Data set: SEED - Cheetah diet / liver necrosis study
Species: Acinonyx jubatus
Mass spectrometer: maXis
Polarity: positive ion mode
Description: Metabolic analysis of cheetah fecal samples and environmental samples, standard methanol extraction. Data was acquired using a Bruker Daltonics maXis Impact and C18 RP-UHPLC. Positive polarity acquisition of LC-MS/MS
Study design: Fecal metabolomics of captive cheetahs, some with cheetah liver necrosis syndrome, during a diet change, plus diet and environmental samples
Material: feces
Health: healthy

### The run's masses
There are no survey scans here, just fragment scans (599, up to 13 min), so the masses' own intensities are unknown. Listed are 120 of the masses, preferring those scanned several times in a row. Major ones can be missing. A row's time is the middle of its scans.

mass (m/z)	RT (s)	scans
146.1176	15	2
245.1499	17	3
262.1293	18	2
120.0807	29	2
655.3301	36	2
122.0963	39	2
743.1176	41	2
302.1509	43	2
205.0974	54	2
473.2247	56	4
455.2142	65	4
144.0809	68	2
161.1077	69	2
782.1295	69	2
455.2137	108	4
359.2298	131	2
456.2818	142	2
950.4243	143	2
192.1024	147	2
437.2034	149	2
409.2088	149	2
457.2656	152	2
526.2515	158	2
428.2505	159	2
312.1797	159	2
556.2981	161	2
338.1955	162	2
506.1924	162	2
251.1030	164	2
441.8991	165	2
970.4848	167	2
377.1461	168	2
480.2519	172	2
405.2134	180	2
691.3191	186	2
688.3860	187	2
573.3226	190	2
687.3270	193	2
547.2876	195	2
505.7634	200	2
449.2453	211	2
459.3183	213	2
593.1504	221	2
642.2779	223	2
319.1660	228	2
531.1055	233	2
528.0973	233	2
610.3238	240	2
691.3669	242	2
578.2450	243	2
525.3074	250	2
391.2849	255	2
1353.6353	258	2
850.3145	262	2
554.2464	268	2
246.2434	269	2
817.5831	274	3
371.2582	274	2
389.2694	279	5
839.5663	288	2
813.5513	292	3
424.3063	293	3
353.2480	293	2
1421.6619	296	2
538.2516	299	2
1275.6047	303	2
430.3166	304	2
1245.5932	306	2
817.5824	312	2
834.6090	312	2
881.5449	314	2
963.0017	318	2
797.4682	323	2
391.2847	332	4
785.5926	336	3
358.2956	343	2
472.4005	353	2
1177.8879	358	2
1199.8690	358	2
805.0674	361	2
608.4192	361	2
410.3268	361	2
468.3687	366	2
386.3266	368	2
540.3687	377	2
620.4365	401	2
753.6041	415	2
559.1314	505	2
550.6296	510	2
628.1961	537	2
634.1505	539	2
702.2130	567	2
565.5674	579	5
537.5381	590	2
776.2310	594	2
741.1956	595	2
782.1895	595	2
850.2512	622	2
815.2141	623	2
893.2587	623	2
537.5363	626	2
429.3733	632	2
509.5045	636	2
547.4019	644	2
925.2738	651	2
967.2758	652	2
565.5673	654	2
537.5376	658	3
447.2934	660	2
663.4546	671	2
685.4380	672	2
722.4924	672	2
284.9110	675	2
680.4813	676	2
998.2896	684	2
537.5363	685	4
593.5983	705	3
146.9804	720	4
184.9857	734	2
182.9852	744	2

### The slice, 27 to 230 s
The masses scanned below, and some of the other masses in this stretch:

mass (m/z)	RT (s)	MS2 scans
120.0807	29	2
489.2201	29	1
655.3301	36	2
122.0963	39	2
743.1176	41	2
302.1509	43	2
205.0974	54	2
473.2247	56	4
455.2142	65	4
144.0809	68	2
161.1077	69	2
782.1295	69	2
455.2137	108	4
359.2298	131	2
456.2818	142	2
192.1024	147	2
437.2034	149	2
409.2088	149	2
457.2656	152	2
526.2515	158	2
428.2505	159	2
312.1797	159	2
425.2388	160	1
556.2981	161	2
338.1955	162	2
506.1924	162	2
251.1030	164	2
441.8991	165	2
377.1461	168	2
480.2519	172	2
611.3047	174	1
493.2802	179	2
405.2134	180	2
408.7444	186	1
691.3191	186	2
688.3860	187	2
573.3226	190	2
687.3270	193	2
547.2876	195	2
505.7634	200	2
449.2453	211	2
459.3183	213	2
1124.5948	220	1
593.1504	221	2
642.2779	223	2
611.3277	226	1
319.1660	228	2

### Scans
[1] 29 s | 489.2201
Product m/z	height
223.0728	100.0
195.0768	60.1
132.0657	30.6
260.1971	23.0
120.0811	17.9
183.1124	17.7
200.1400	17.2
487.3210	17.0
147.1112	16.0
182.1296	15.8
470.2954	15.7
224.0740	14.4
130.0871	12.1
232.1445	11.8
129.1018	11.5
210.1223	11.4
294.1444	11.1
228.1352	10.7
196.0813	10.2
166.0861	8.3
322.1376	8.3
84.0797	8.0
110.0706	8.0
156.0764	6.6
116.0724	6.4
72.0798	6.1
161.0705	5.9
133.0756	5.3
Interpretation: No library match. No formula scored well. Fragments with one fitting formula: 156.0764 C6H10N3O2+, 133.0756 C8H9N2+, 132.0657 C5H10NO3+, 120.0811 C8H10N+. Often a marker: 120.0811 (phenylalanine immonium); isomers are possible.

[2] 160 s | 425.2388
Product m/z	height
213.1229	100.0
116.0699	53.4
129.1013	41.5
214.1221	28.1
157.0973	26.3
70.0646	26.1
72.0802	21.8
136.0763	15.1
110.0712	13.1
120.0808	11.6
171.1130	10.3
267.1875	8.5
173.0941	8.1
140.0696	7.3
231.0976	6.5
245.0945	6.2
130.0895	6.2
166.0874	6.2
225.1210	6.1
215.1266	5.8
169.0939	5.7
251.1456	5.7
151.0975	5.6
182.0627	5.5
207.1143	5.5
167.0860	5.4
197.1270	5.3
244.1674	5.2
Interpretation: Tentative composition C20H33N4O6+.
Peaks:
70.0646: C4H8N+
72.0802: C4H10N+
110.0712: C5H8N3+
116.0699: C5H10NO2+
120.0808: C8H10N+
129.1013: C6H13N2O+
136.0763: C8H10NO+
157.0973: C7H13N2O2+
167.0860: C13H11+
171.1130: C8H15N2O2+
213.1229: C10H17N2O3+
214.1221: C14H16NO+
231.0976: C9H15N2O5+

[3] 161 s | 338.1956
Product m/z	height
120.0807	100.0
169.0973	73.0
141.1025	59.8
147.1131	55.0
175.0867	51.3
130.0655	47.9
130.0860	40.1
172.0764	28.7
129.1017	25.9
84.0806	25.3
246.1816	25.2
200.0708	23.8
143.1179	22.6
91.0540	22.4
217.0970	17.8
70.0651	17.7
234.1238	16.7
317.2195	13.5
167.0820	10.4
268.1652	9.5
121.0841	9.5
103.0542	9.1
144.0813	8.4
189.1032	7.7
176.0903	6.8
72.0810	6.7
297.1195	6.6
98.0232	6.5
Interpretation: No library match. No formula scored well. Fragments with one fitting formula: 147.1131 C6H15N2O2+, 144.0813 C10H10N+, 143.1179 C7H15N2O+, 141.1025 C7H13N2O+, 130.0860 C6H12NO2+, 130.0655 C9H8N+, 120.0807 C8H10N+, 103.0542 C8H7+, 98.0232 C4H4NO2+, 91.0540 C7H7+, 84.0806 C5H10N+, 72.0810 C4H10N+, 70.0651 C4H8N+. Often a marker: 130.0655 (indole methylene), 120.0807 (phenylalanine immonium), 91.0540 (benzyl or tropylium); isomers are possible.

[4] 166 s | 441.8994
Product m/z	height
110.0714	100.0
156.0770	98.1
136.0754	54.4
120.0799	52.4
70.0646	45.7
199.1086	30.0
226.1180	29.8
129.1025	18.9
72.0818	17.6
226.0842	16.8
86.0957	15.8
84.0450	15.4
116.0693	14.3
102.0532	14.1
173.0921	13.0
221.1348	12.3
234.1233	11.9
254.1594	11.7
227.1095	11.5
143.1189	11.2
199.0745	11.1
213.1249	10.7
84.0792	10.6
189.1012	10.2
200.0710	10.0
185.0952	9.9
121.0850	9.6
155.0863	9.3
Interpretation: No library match. No formula scored well. Fragments with one fitting formula: 173.0921 C7H13N2O3+, 156.0770 C6H10N3O2+, 136.0754 C8H10NO+, 129.1025 C6H13N2O+, 110.0714 C5H8N3+, 84.0450 C4H6NO+, 70.0646 C4H8N+. Often a marker: 136.0754 (tyrosine immonium), 110.0714 (histidine immonium), 84.0450 (glutamate or glutamine fragment); isomers are possible.

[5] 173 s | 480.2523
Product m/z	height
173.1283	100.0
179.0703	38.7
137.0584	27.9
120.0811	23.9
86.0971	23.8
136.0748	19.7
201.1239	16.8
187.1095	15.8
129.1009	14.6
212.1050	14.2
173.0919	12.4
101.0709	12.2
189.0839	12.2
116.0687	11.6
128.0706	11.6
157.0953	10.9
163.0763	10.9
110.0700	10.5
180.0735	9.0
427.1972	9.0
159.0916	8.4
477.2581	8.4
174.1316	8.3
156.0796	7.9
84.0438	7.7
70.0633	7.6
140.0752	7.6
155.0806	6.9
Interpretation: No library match. No formula scored well. Fragments with one fitting formula: 173.1283 C8H17N2O2+, 173.0919 C7H13N2O3+, 159.0916 C10H11N2+, 128.0706 C6H10NO2+, 120.0811 C8H10N+, 101.0709 C4H9N2O+, 86.0971 C5H12N+, 84.0438 C4H6NO+. Often a marker: 120.0811 (phenylalanine immonium), 86.0971 (leucine or isoleucine immonium); isomers are possible.

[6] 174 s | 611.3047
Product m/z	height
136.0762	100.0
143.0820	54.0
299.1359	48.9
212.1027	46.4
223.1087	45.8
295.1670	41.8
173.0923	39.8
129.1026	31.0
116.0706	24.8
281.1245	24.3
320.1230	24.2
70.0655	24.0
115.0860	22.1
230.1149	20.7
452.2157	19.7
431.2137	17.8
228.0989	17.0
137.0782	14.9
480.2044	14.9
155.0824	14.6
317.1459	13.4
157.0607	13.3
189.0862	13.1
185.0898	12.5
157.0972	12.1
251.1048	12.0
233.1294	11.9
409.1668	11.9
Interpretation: C27H43N6O10+; most likely C27H42N6O10 as [M+H]+. No structure assigned. Likely class: Polypeptides.
Peaks:
70.0655: C4H8N+
115.0860: C5H11N2O+
116.0706: C5H10NO2+
129.1026: C6H13N2O+
136.0762: C8H10NO+
143.0820: C6H11N2O2+
155.0824: C7H11N2O2+
157.0607: C6H9N2O3+
157.0972: C7H13N2O2+
173.0923: C7H13N2O3+
189.0862: C7H13N2O4+
212.1027: C9H14N3O3+
223.1087: C11H15N2O3+
233.1294: C13H17N2O2+
251.1048: C13H11N6+
281.1245: C12H17N4O4+
295.1670: C16H19N6+
299.1359: C12H19N4O5+
317.1459: C12H21N4O6+
409.1668: C13H25N6O9+
431.2137: C18H31N4O8+

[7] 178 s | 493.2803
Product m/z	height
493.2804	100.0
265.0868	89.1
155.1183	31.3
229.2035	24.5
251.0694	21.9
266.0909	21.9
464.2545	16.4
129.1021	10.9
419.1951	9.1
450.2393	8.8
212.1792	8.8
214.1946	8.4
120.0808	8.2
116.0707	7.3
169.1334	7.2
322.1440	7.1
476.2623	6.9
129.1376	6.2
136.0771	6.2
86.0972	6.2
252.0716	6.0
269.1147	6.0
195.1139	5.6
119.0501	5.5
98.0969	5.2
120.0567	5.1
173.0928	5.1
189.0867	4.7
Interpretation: C28H37N4O4+; most likely C28H36N4O4 as [M+H]+. No structure assigned.
Chance of each structure for C28H36N4O4 [M+H]+:
O=C1C2c3cc(ccc3OC2c2ccc(O)cc2)C2CC(O)=NCCCN1CCCCNCCCN2 27%
O=C1CC2NCCCNCCCCN(CCCN1)C(=O)C=Cc1ccc(O)c(c1)Oc1ccc2cc1 15%
O=C1CC2NCCCNCCCCN(CCCN1)C(=O)C1c3c(cccc32)OC1c1ccc(O)cc1 14%
other 44%
Peaks:
86.0972: C5H12N+
98.0969: C6H12N+
116.0707: C5H10NO2+
119.0501: C8H7O+
120.0808: C8H10N+
129.1021: C6H13N2O+
155.1183: C8H15N2O+
169.1334: C9H17N2O+
173.0928: C7H13N2O3+
189.0867: C7H13N2O4+
251.0694: C16H11O3+
265.0868: C17H13O3+
322.1440: C20H20NO3+
419.1951: C25H27N2O4+ (C3H10N2 lost)
450.2393: C26H32N3O4+ (C2H5N lost)
464.2545: C27H34N3O4+ (CH3N lost)
493.2804: C28H37N4O4+ (precursor)

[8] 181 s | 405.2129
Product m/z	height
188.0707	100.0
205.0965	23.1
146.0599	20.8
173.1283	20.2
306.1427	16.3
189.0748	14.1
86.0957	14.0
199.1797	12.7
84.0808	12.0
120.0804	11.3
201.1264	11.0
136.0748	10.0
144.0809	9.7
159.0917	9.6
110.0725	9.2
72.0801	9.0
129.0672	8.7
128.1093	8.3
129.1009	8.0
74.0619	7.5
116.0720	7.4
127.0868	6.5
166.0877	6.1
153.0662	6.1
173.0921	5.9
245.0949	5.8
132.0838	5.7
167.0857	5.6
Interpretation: Likely CC(C)C(N)C(=O)NC(C(=O)NC(Cc1c[nH]c2ccccc12)C(=O)O)C(C)O or a close isomer (C20H28N4O5, [M+H]+).
Peaks:
72.0801: C4H10N+
84.0808: C5H10N+
86.0957: C5H12N+
120.0804: C8H10N+
127.0868: C6H11N2O+
136.0748: C8H10NO+
144.0809: C10H10N+
146.0599: C9H8NO+
153.0662: C7H9N2O2+
159.0917: C10H11N2+
167.0857: C13H11+
173.0921: C7H13N2O3+
173.1283: C8H17N2O2+
188.0707: C11H10NO2+
199.1797: C11H23N2O+
201.1264: C12H15N3+•
205.0965: C11H13N2O2+

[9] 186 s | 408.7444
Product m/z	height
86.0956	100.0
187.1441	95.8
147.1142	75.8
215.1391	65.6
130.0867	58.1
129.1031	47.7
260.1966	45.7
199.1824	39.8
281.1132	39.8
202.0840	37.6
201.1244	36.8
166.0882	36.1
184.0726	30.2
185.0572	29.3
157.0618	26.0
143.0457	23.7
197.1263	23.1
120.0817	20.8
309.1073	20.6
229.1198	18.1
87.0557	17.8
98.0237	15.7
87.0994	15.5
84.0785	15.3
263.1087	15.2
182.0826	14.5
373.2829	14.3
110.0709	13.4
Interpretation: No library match. No formula scored well. Fragments with one fitting formula: 143.0457 C5H7N2O3+, 130.0867 C6H12NO2+, 110.0709 C5H8N3+, 98.0237 C4H4NO2+, 87.0557 C3H7N2O+.

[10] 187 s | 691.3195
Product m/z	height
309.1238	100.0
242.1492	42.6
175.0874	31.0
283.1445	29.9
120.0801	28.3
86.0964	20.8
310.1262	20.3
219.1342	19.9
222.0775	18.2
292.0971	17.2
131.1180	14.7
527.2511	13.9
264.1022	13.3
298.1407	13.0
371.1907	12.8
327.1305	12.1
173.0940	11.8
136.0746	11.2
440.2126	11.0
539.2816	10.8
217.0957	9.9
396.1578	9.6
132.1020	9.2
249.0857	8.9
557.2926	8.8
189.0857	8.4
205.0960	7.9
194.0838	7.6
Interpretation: Tentative composition C33H47N4O12+. A better scan would help confirm this.
Peaks:
86.0964: C5H12N+
120.0801: C8H10N+
131.1180: C6H15N2O+
132.1020: C6H14NO2+
136.0746: C6H8N4+•
173.0940: C10H11N3+•
175.0874: C10H11N2O+
219.1342: C9H19N2O4+
242.1492: C11H20N3O3+
264.1022: C17H14NO2+
283.1445: C17H19N2O2+
292.0971: C18H14NO3+
298.1407: C13H20N3O5+
309.1238: C18H17N2O3+
327.1305: C13H19N4O6+
371.1907: C15H31O10+
440.2126: C18H34NO11+
527.2511: C27H35N4O7+

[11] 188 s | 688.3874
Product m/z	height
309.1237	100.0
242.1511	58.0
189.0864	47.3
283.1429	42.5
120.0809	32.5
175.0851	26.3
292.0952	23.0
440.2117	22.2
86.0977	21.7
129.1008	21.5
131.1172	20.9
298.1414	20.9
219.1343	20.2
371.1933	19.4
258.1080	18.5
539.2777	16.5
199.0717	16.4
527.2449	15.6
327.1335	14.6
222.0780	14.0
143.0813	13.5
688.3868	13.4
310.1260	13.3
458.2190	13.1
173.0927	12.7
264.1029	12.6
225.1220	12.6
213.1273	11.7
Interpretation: Tentative composition C30H54N7O11+.
Peaks:
120.0809: C8H10N+
131.1172: C6H15N2O+
143.0813: C6H11N2O2+
173.0927: C7H13N2O3+
175.0851: C8H9N5+•
189.0864: C7H13N2O4+
213.1273: C15H17O+
222.0780: C12H8N5+
225.1220: C9H15N5O2+•
258.1080: C10H16N3O5+
264.1029: C17H14NO2+
283.1429: C15H17N5O+•
298.1414: C14H16N7O+
309.1237: C18H17N2O3+
327.1335: C18H19N2O4+
371.1933: C16H27N4O6+
458.2190: C14H32N7O10+
527.2449: C22H35N6O9+
539.2777: C21H41N5O11+•
688.3868: C30H54N7O11+ (precursor)

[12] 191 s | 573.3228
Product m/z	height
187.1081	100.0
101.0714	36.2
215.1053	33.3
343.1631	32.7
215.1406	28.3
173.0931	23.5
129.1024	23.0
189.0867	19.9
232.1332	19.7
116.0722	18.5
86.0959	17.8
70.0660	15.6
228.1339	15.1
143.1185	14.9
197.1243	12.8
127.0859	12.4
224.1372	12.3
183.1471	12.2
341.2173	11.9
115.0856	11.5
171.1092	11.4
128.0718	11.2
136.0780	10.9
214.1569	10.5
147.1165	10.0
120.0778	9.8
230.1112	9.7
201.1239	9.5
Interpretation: C25H45N6O9+; most likely C25H44N6O9 as [M+H]+. No structure assigned. Likely class: Carboxylic acids and derivatives.
Chance of each structure for C25H44N6O9 [M+H]+:
CC(C)CC(NC(=O)C(CCC(N)=O)NC(=O)C(NC(=O)C(N)CC(=O)O)C(C)C)C(=O)NC(C(=O)O)C(C)C (in silico) 7%
CCC(C)C(NC(=O)C(CCC(N)=O)NC(=O)C(NC(=O)C(N)CC(=O)O)C(C)C)C(=O)NC(C(=O)O)C(C)C (in silico) 4%
other 89%
Peaks:
70.0660: C4H8N+
86.0959: C5H12N+
101.0714: C4H9N2O+
127.0859: C6H11N2O+
129.1024: C6H13N2O+
143.1185: C7H15N2O+
147.1165: C11H15+
187.1081: C8H15N2O3+
189.0867: C7H13N2O4+
197.1243: C5H17N4O4+
201.1239: C9H17N2O3+
215.1053: C12H13N3O+•
228.1339: C10H18N3O3+
232.1332: C14H18NO2+
343.1631: C16H25NO7+•

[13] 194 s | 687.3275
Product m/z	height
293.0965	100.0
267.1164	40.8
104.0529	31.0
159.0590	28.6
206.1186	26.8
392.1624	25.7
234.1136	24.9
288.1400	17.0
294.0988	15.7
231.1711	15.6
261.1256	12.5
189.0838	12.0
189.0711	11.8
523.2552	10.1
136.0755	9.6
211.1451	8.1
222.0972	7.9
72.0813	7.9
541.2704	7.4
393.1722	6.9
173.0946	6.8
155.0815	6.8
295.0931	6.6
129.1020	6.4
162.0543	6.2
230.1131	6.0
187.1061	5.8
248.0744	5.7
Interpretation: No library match. No formula scored well. Fragments with one fitting formula: 155.0815 C7H11N2O2+, 136.0755 C8H10NO+, 129.1020 C6H13N2O+, 72.0813 C4H10N+.

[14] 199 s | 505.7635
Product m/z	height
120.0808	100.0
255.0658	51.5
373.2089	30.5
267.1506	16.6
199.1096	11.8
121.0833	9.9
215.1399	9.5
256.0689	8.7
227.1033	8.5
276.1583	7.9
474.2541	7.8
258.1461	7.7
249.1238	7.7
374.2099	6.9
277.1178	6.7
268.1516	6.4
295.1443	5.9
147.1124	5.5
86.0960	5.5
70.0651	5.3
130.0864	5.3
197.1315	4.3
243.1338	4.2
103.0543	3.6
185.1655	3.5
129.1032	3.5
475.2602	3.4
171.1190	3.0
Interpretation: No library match. No formula scored well. Fragments with one fitting formula: 147.1124 C6H15N2O2+, 130.0864 C6H12NO2+, 120.0808 C8H10N+, 86.0960 C5H12N+, 70.0651 C4H8N+. Often a marker: 120.0808 (phenylalanine immonium); isomers are possible.

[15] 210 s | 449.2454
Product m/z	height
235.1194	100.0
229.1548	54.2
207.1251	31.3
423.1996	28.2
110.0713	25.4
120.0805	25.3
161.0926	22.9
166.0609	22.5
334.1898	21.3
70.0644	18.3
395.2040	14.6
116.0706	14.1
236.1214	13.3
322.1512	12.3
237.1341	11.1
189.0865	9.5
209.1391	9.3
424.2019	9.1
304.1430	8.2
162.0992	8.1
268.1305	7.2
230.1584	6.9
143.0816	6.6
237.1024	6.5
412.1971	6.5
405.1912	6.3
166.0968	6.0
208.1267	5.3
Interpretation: Probably not a sample metabolite as such: magnesium adduct ion, MgC17H37N4O8+.

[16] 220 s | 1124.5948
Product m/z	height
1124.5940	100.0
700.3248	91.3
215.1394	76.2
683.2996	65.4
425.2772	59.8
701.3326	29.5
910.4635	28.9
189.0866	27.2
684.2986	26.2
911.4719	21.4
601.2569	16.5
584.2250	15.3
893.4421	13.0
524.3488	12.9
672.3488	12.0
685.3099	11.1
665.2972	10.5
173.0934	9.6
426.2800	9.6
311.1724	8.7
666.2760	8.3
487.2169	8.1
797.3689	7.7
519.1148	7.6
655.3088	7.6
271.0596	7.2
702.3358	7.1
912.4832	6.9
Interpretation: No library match. No formula scored well.

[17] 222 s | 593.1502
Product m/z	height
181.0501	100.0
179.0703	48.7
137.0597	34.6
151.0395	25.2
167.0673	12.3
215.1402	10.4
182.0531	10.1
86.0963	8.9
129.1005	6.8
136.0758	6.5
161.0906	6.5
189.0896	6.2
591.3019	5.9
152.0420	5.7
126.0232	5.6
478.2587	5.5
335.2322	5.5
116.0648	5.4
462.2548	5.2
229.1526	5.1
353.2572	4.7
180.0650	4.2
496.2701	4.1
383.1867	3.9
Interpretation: Tentative composition C27H29O15+. This ion alone may not settle the call.
Peaks:
137.0597: C8H9O2+
151.0395: C8H7O3+
179.0703: C10H11O3+
181.0501: C9H9O4+

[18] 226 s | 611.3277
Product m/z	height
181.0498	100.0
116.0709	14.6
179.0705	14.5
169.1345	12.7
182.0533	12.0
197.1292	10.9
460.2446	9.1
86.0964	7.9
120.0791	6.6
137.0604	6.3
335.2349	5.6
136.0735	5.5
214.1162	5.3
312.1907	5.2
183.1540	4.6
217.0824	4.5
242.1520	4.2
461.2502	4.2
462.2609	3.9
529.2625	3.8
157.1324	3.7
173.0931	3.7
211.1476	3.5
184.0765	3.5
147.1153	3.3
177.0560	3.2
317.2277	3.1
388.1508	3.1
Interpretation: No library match. No formula scored well. Fragments with one fitting formula: 116.0709 C5H10NO2+, 86.0964 C5H12N+.

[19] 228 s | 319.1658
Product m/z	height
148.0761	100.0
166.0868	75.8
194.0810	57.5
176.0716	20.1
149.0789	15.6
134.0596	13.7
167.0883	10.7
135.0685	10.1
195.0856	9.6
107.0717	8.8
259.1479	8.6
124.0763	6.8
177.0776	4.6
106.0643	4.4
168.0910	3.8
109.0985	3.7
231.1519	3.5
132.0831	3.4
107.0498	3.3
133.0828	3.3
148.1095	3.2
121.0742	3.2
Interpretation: C17H23N2O4+; most likely C17H22N2O4 as [M+H]+. No structure assigned.
Peaks:
106.0643: C7H8N+
124.0763: C7H10NO+
134.0596: C8H8NO+
135.0685: C8H9NO+•
148.0761: C9H10NO+
166.0868: C9H12NO2+
176.0716: C10H10NO2+
194.0810: C10H12NO3+

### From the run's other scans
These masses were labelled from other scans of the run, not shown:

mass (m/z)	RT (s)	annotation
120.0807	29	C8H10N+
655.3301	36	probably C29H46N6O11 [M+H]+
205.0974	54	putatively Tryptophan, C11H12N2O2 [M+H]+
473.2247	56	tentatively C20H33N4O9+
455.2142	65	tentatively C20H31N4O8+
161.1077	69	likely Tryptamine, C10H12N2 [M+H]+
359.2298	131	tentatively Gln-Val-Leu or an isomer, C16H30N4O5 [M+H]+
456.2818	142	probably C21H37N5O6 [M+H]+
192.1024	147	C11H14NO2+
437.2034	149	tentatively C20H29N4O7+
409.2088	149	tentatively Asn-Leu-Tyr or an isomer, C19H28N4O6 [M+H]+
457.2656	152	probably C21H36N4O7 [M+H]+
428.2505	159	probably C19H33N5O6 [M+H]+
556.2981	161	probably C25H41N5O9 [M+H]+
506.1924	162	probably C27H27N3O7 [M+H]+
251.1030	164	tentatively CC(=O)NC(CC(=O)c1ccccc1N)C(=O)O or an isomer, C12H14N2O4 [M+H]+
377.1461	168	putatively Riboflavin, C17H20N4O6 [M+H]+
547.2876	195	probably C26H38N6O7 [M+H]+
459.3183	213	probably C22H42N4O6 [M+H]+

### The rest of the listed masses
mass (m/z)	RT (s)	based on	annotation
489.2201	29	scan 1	unlabelled
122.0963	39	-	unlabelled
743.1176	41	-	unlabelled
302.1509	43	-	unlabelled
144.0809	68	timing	probably [M+H-NH3]+ of the molecule that gives 161.1077 (likely Tryptamine)
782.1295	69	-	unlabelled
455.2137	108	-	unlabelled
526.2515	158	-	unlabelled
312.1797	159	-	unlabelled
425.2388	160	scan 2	tentatively C20H33N4O6+
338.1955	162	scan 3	unlabelled
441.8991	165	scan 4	unlabelled
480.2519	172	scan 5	unlabelled
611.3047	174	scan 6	probably C27H42N6O10 [M+H]+
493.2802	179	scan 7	probably C28H36N4O4 [M+H]+
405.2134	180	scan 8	likely CC(C)C(N)C(=O)NC(C(=O)NC(Cc1c[nH]c2ccccc12)C(=O)O)C(C)O or an isomer, C20H28N4O5 [M+H]+
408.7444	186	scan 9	unlabelled
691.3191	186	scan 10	tentatively C33H47N4O12+
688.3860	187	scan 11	tentatively C30H54N7O11+
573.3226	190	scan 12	probably C25H44N6O9 [M+H]+
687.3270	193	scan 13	unlabelled
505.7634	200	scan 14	unlabelled
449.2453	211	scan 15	probably a magnesium adduct ion
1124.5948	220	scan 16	unlabelled
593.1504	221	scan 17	tentatively C27H29O15+
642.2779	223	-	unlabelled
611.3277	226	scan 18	unlabelled
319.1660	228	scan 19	probably C17H22N2O4 [M+H]+

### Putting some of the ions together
- At 69 s, 2 masses probably come from one molecule, likely Tryptamine (C10H12N2): 161.1077 [M+H]+ and 144.0809 [M+H-NH3]+.